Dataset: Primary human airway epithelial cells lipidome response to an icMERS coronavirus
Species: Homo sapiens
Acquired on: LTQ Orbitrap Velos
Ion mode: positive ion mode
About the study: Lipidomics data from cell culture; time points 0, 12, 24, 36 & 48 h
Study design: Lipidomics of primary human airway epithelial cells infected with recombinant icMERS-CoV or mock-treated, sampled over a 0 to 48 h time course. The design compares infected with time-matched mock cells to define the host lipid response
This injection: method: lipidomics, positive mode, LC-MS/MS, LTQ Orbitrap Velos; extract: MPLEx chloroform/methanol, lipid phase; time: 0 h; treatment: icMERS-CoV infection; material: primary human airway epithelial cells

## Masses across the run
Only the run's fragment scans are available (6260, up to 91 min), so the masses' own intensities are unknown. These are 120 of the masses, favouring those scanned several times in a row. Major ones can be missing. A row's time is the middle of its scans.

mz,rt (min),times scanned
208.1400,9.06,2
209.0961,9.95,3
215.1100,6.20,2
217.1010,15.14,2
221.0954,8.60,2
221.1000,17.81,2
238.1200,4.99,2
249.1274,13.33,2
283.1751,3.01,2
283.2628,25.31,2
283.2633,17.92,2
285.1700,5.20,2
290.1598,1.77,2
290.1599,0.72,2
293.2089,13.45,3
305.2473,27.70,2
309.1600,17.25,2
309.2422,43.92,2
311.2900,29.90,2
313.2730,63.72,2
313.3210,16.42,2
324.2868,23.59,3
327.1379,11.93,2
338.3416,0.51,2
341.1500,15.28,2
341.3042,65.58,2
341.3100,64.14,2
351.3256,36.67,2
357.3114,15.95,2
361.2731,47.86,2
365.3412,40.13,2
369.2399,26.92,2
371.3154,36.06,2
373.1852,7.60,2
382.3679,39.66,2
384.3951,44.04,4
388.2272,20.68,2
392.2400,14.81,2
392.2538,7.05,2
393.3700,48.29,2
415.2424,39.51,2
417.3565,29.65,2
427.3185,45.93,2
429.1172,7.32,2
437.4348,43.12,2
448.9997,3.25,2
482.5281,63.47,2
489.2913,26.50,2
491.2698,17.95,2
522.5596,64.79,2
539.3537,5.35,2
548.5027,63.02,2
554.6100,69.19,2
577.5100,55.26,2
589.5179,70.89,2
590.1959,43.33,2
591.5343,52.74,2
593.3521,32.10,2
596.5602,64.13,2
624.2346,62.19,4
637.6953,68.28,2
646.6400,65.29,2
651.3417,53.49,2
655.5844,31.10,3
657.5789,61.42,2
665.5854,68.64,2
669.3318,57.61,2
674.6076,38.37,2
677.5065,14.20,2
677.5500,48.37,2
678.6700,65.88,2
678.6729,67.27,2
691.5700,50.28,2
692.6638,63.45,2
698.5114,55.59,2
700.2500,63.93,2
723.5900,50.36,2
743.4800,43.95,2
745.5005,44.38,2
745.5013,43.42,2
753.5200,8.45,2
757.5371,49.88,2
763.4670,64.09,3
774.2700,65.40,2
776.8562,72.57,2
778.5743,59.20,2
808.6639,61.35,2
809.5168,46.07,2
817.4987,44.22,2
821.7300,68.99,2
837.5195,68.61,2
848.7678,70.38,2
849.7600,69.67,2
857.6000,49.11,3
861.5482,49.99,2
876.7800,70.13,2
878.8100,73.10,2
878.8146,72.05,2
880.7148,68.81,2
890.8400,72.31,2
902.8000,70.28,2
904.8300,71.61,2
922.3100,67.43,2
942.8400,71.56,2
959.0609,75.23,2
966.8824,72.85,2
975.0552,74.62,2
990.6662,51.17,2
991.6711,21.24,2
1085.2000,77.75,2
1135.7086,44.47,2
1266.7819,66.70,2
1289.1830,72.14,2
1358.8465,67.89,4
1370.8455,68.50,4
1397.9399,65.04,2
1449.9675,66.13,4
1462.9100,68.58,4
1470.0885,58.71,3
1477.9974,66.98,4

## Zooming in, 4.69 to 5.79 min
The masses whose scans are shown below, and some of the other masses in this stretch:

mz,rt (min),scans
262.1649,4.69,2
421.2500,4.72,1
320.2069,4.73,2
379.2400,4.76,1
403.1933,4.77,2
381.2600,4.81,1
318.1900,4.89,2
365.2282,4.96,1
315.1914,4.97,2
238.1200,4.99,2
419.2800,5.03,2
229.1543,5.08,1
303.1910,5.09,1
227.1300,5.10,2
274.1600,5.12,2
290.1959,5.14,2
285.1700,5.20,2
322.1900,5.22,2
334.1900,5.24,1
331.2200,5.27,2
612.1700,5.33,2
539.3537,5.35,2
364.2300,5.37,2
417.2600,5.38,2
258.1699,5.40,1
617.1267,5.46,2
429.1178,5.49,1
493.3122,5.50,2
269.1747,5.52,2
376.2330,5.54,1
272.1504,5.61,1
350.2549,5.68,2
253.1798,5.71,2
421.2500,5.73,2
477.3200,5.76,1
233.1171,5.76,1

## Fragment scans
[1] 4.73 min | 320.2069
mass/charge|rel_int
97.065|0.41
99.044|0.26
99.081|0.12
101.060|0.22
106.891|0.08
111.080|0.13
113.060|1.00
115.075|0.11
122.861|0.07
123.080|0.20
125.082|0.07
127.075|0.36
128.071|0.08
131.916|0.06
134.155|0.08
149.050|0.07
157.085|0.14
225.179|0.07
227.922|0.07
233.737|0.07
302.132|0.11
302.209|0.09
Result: Ion C15H30NO6+, likely [M+NH4]+ of C15H26O6; structure open.
Assigned peaks:
- 97.065: C6H9O+
- 99.044: C5H7O2+
- 99.081: C6H11O+
- 101.060: C5H9O2+
- 111.080: C7H11O+
- 113.060: C6H9O2+
- 115.075: C6H11O2+
- 123.080: C8H11O+
- 127.075: C7H11O2+ (loss of C8H19NO4)
- 157.085: C8H13O3+ (loss of C7H17NO3)
Chance of each structure for C15H26O6 [M+NH4]+:
- CC1(C)OCC(C2OC(C)(C)OC2C2COC(C)(C)O2)O1 10%
- none of these 90%

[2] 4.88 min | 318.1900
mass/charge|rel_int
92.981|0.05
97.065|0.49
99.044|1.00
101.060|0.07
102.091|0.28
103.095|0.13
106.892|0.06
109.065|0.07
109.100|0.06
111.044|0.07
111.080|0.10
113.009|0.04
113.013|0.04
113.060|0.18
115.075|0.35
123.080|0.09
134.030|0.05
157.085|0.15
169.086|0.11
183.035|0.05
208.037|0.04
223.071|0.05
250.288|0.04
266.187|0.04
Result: Best ion formula, uncertain: C15H28NO6+.
Assigned peaks:
- 97.065: C6H9O+
- 99.044: C5H7O2+
- 101.060: C5H9O2+
- 109.065: C7H9O+
- 109.100: C8H13+
- 111.044: C6H7O2+
- 111.080: C7H11O+
- 113.060: C6H9O2+
- 115.075: C6H11O2+
- 123.080: C8H11O+ (loss of C7H17NO5)
- 157.085: C8H13O3+ (loss of C7H15NO3)
- 169.086: C9H13O3+ (loss of C6H15NO3)

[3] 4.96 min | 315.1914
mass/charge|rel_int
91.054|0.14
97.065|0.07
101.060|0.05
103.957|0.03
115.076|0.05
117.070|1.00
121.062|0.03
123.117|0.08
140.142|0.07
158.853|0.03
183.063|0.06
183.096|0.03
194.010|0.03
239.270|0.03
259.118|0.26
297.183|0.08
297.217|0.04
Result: Tentative formulas, best first: C15H27N2O5+, score 0.88. Top candidate: [M+H]+ of C15H26N2O5. If C15H27N2O5+: fragment formulas: 140.142 C9H18N+, 123.117 C9H15+, 117.070 C9H9+, 115.076 C6H11O2+, 101.060 C5H9O2+, 97.065 C6H9O+, 91.054 C7H7+.

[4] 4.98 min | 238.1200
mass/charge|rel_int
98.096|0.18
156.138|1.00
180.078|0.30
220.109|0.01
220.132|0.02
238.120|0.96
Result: Tentative formulas, best first: C9H21NO4P+, score 0.79. If C9H21NO4P+: peaks explained: 180.078 C6H15NO3P+, 156.138 C9H18NO+, 98.096 C6H12N+.

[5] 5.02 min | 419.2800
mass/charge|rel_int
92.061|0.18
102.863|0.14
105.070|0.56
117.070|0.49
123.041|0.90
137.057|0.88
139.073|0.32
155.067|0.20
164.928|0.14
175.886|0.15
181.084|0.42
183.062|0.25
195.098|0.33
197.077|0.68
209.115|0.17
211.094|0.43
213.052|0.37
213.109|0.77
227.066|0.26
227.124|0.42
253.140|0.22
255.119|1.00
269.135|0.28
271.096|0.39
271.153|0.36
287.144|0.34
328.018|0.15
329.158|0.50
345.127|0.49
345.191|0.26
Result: Small ions: 117.070 C9H9+, 105.070 C8H9+.

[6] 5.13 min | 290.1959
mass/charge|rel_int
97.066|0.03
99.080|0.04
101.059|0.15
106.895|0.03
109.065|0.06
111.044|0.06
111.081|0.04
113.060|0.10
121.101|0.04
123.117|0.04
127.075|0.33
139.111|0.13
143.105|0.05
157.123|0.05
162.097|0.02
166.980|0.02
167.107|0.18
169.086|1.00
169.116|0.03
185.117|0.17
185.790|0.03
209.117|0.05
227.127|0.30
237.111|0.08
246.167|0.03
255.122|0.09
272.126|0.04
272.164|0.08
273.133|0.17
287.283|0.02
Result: Best ion formula, uncertain: C14H28NO5+.

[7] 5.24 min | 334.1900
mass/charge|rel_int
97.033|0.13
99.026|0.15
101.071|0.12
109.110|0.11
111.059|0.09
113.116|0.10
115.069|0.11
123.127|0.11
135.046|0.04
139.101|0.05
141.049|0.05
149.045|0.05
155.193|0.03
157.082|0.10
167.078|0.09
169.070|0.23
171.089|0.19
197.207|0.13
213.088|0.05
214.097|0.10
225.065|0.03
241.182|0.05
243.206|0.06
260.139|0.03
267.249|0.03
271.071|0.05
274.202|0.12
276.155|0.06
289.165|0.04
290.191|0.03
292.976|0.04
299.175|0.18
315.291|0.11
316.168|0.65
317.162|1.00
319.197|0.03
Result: Neutral losses: NH3 to 317.162. Small ions: 101.071 C4H9N2O+.

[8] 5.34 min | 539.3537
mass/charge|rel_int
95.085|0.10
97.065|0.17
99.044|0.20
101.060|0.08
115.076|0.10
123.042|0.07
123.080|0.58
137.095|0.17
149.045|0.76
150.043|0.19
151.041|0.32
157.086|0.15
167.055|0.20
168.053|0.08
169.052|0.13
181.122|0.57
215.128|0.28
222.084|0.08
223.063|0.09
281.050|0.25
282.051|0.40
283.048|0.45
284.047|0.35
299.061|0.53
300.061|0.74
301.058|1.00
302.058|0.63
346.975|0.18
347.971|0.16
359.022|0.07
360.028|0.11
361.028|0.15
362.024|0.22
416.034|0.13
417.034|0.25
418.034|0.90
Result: Small ions: 115.076 C6H11O2+, 95.085 C7H11+.

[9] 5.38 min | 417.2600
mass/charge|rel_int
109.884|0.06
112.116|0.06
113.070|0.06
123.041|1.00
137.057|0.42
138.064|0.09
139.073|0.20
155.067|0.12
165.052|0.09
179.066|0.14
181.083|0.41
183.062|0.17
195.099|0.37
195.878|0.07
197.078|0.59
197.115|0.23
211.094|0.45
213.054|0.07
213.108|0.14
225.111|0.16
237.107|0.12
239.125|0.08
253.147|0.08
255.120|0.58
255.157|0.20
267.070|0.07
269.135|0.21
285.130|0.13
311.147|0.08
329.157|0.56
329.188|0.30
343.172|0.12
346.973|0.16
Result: Tentative formulas, best first: C23H38NaO5+, score 0.17.

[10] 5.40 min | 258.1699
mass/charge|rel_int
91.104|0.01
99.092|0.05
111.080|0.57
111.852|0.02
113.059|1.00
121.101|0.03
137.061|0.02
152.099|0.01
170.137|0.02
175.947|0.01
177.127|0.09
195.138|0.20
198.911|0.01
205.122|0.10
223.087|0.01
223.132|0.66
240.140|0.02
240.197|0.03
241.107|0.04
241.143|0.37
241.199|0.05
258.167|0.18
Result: Composition C13H24NO4+; not identified further.
Assigned peaks:
- 111.080: C7H11O+ (loss of C6H13NO3)
- 113.059: C6H9O2+ (loss of C7H15NO2)
- 177.127: C12H17O+
- 195.138: C12H19O2+ (loss of CH5NO2)
- 205.122: C13H17O2+ (loss of 2 H2O + NH3)
- 223.132: C13H19O3+ (loss of H2O + NH3)
- 241.143: C13H21O4+ (loss of NH3)
- 258.167: C13H24NO4+ precursor

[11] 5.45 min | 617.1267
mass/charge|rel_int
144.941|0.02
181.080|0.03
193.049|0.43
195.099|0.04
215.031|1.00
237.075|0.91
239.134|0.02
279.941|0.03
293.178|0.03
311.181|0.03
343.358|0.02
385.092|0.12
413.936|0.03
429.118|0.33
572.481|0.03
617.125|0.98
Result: [M+Na]+ of C30H26O13; best candidate, uncertain: O=C(O)c1ccc(C(=O)OCCOC(=O)c2ccc(C(=O)OCCOC(=O)c3ccc(C(=O)OCCO)cc3)cc2)cc1. Class: Carboxylic acids and derivatives.
Assigned peaks:
- 193.049: C10H9O4+
- 215.031: C10H8NaO4+
- 237.075: C12H13O5+
- 617.125: C30H26NaO13+ precursor
Chance of each structure for C30H26O13 [M+Na]+:
- O=C(O)c1ccc(C(=O)OCCOC(=O)c2ccc(C(=O)OCCOC(=O)c3ccc(C(=O)OCCO)cc3)cc2)cc1 68%
- none of these 32%

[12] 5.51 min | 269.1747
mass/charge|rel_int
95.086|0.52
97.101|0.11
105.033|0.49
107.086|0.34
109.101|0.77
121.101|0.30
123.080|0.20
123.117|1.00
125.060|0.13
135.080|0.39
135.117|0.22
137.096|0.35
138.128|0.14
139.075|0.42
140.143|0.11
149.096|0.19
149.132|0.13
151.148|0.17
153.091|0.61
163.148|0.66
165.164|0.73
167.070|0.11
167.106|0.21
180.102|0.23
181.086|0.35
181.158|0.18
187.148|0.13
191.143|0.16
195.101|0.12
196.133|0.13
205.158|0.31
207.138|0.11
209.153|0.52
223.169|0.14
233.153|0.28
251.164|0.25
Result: Composition C15H25O4+; not identified further.
Assigned peaks:
- 95.086: C7H11+ (loss of C8H14O4)
- 97.101: C7H13+ (loss of C8H12O4)
- 105.033: C7H5O+
- 107.086: C8H11+ (loss of C7H14O4)
- 109.101: C8H13+ (loss of C7H12O4)
- 121.101: C9H13+ (loss of C6H12O4)
- 123.080: C8H11O+ (loss of C7H14O3)
- 123.117: C9H15+ (loss of C6H10O4)
- 125.060: C7H9O2+ (loss of C8H16O2)
- 135.080: C9H11O+ (loss of C6H14O3)
- 135.117: C10H15+ (loss of C5H10O4)
- 137.096: C9H13O+ (loss of C6H12O3)
- 139.075: C8H11O2+ (loss of C7H14O2)
- 149.096: C10H13O+ (loss of C5H12O3)
- 149.132: C11H17+ (loss of C4H8O4)
- 151.148: C11H19+ (loss of C4H6O4)
- 153.091: C9H13O2+ (loss of C6H12O2)
- 163.148: C12H19+ (loss of C3H6O4)
- 165.164: C12H21+ (loss of C3H4O4)
- 167.070: C9H11O3+ (loss of C6H14O)
- 167.106: C10H15O2+ (loss of C5H10O2)
- 181.086: C10H13O3+ (loss of C5H12O)
- 181.158: C12H21O+ (loss of C3H4O3)
- 187.148: C14H19+
- 191.143: C13H19O+ (loss of C2H6O3)
- 195.101: C11H15O3+ (loss of C4H10O)
- 205.158: C14H21O+ (loss of CH2O2 + H2O)
- 207.138: C13H19O2+ (loss of C2H6O2)
- 209.153: C13H21O2+ (loss of C2H4O2)
- 223.169: C14H23O2+ (loss of CH2O2)
- 233.153: C15H21O2+ (loss of 2 H2O)
- 251.164: C15H23O3+ (loss of H2O)

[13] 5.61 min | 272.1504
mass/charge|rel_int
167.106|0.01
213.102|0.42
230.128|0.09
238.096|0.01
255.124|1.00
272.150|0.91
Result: Ion C14H18N5O+, likely [M+H]+ of C14H17N5O; structure open.
Assigned peaks:
- 213.102: C13H13N2O+ (loss of CH5N3)
- 230.128: C13H16N3O+ (loss of CH2N2)
- 255.124: C14H15N4O+ (loss of NH3)
- 272.150: C14H18N5O+ precursor

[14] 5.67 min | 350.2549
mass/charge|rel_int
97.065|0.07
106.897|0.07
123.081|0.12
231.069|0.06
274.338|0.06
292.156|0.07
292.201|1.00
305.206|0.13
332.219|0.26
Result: Small ions: 123.081 C8H11O+.

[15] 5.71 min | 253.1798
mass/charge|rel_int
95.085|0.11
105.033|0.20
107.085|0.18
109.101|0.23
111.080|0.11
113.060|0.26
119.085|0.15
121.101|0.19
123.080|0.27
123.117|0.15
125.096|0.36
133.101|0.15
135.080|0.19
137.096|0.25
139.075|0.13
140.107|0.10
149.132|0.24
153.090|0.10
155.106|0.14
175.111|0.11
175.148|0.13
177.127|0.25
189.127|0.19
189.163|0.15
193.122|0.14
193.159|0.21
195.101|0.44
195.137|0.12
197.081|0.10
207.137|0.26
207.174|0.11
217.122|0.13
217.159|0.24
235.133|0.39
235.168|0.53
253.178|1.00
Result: Ion C15H25O3+, likely [M+H]+ of C15H24O3; structure open.
Assigned peaks:
- 95.085: C7H11+ (loss of C8H14O3)
- 105.033: C7H5O+
- 107.085: C8H11+ (loss of C7H14O3)
- 109.101: C8H13+ (loss of C7H12O3)
- 111.080: C7H11O+ (loss of C8H14O2)
- 113.060: C6H9O2+ (loss of C9H16O)
- 119.085: C9H11+ (loss of C6H14O3)
- 121.101: C9H13+ (loss of C6H12O3)
- 123.080: C8H11O+ (loss of C7H14O2)
- 123.117: C9H15+ (loss of C6H10O3)
- 125.096: C8H13O+ (loss of C7H12O2)
- 133.101: C10H13+ (loss of C5H12O3)
- 135.080: C9H11O+ (loss of C6H14O2)
- 137.096: C9H13O+ (loss of C6H12O2)
- 139.075: C8H11O2+ (loss of C7H14O)
- 149.132: C11H17+ (loss of C4H8O3)
- 153.090: C9H13O2+ (loss of C6H12O)
- 155.106: C9H15O2+ (loss of C6H10O)
- 175.111: C12H15O+
- 175.148: C13H19+ (loss of C2H6O3)
- 177.127: C12H17O+ (loss of C3H8O2)
- 189.127: C13H17O+
- 189.163: C14H21+ (loss of CH2O2 + H2O)
- 193.122: C12H17O2+ (loss of C3H8O)
- 193.159: C13H21O+ (loss of C2H4O2)
- 195.101: C11H15O3+ (loss of C4H10)
- 195.137: C12H19O2+ (loss of C3H6O)
- 207.137: C13H19O2+ (loss of C2H6O)
- 207.174: C14H23O+ (loss of CH2O2)
- 217.159: C15H21O+ (loss of 2 H2O)
- 235.168: C15H23O2+ (loss of H2O)
- 253.178: C15H25O3+ precursor

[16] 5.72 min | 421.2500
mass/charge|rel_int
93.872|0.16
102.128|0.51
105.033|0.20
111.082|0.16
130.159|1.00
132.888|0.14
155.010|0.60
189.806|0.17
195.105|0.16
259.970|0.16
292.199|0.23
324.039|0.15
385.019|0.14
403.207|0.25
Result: Small ions: 130.159 C8H20N+, 102.128 C6H16N+.

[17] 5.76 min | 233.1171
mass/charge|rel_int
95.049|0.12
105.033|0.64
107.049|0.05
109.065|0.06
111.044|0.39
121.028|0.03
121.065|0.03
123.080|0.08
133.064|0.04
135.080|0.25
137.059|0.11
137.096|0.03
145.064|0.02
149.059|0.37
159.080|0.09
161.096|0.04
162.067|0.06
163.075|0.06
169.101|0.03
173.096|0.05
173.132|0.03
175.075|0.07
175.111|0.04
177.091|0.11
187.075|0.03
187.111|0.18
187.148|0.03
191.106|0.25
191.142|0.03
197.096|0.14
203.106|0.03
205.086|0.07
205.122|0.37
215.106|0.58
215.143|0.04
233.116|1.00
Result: Composition C14H17O3+; not identified further.
Assigned peaks:
- 95.049: C6H7O+ (loss of C8H10O2)
- 105.033: C7H5O+ (loss of C7H12O2)
- 107.049: C7H7O+ (loss of C7H10O2)
- 109.065: C7H9O+ (loss of C7H8O2)
- 111.044: C6H7O2+ (loss of C8H10O)
- 121.028: C7H5O2+ (loss of C7H12O)
- 121.065: C8H9O+ (loss of C6H8O2)
- 123.080: C8H11O+ (loss of C6H6O2)
- 133.064: C9H9O+ (loss of C5H8O2)
- 135.080: C9H11O+ (loss of C5H6O2)
- 137.059: C8H9O2+ (loss of C6H8O)
- 137.096: C9H13O+ (loss of C5H4O2)
- 149.059: C9H9O2+ (loss of C5H8O)
- 159.080: C11H11O+ (loss of C3H6O2)
- 161.096: C11H13O+ (loss of C3H4O2)
- 163.075: C10H11O2+ (loss of C4H6O)
- 169.101: C13H13+ (loss of CH2O2 + H2O)
- 173.096: C12H13O+ (loss of C2H4O2)
- 175.075: C11H11O2+ (loss of C3H6O)
- 175.111: C12H15O+ (loss of C2H2O2)
- 177.091: C11H13O2+ (loss of C3H4O)
- 187.111: C13H15O+ (loss of CH2O2)
- 191.106: C12H15O2+ (loss of C2H2O)
- 197.096: C14H13O+ (loss of 2 H2O)
- 203.106: C13H15O2+ (loss of CH2O)
- 205.086: C12H13O3+ (loss of C2H4)
- 205.122: C13H17O2+ (loss of CO)
- 215.106: C14H15O2+ (loss of H2O)
- 233.116: C14H17O3+ precursor

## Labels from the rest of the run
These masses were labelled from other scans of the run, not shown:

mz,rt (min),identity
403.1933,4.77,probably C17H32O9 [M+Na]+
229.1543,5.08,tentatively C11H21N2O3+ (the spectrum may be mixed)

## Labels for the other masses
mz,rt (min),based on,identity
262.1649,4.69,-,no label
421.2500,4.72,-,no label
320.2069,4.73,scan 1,probably C15H26O6 [M+NH4]+
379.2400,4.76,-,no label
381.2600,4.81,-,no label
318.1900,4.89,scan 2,tentatively C15H28NO6+
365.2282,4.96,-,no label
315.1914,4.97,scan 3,no label
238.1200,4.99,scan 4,no label
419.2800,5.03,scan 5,no label
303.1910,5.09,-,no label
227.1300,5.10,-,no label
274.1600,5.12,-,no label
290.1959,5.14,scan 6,tentatively C14H28NO5+
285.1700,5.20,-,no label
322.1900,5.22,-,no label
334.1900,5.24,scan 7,no label
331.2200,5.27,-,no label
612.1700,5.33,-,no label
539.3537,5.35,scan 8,no label
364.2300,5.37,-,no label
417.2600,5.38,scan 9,no label
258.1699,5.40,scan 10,C13H24NO4+
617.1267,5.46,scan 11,"tentatively O=C(O)c1ccc(C(=O)OCCOC(=O)c2ccc(C(=O)OCCOC(=O)c3ccc(C(=O)OCCO)cc3)cc2)cc1, C30H26O13 [M+Na]+, usually a lab contaminant"
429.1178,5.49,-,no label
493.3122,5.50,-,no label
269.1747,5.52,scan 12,C15H25O4+
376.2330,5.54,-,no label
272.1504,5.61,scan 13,probably C14H17N5O [M+H]+
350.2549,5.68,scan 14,no label
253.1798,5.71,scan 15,probably C15H24O3 [M+H]+
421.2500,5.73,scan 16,no label
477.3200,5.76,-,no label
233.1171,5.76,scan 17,C14H17O3+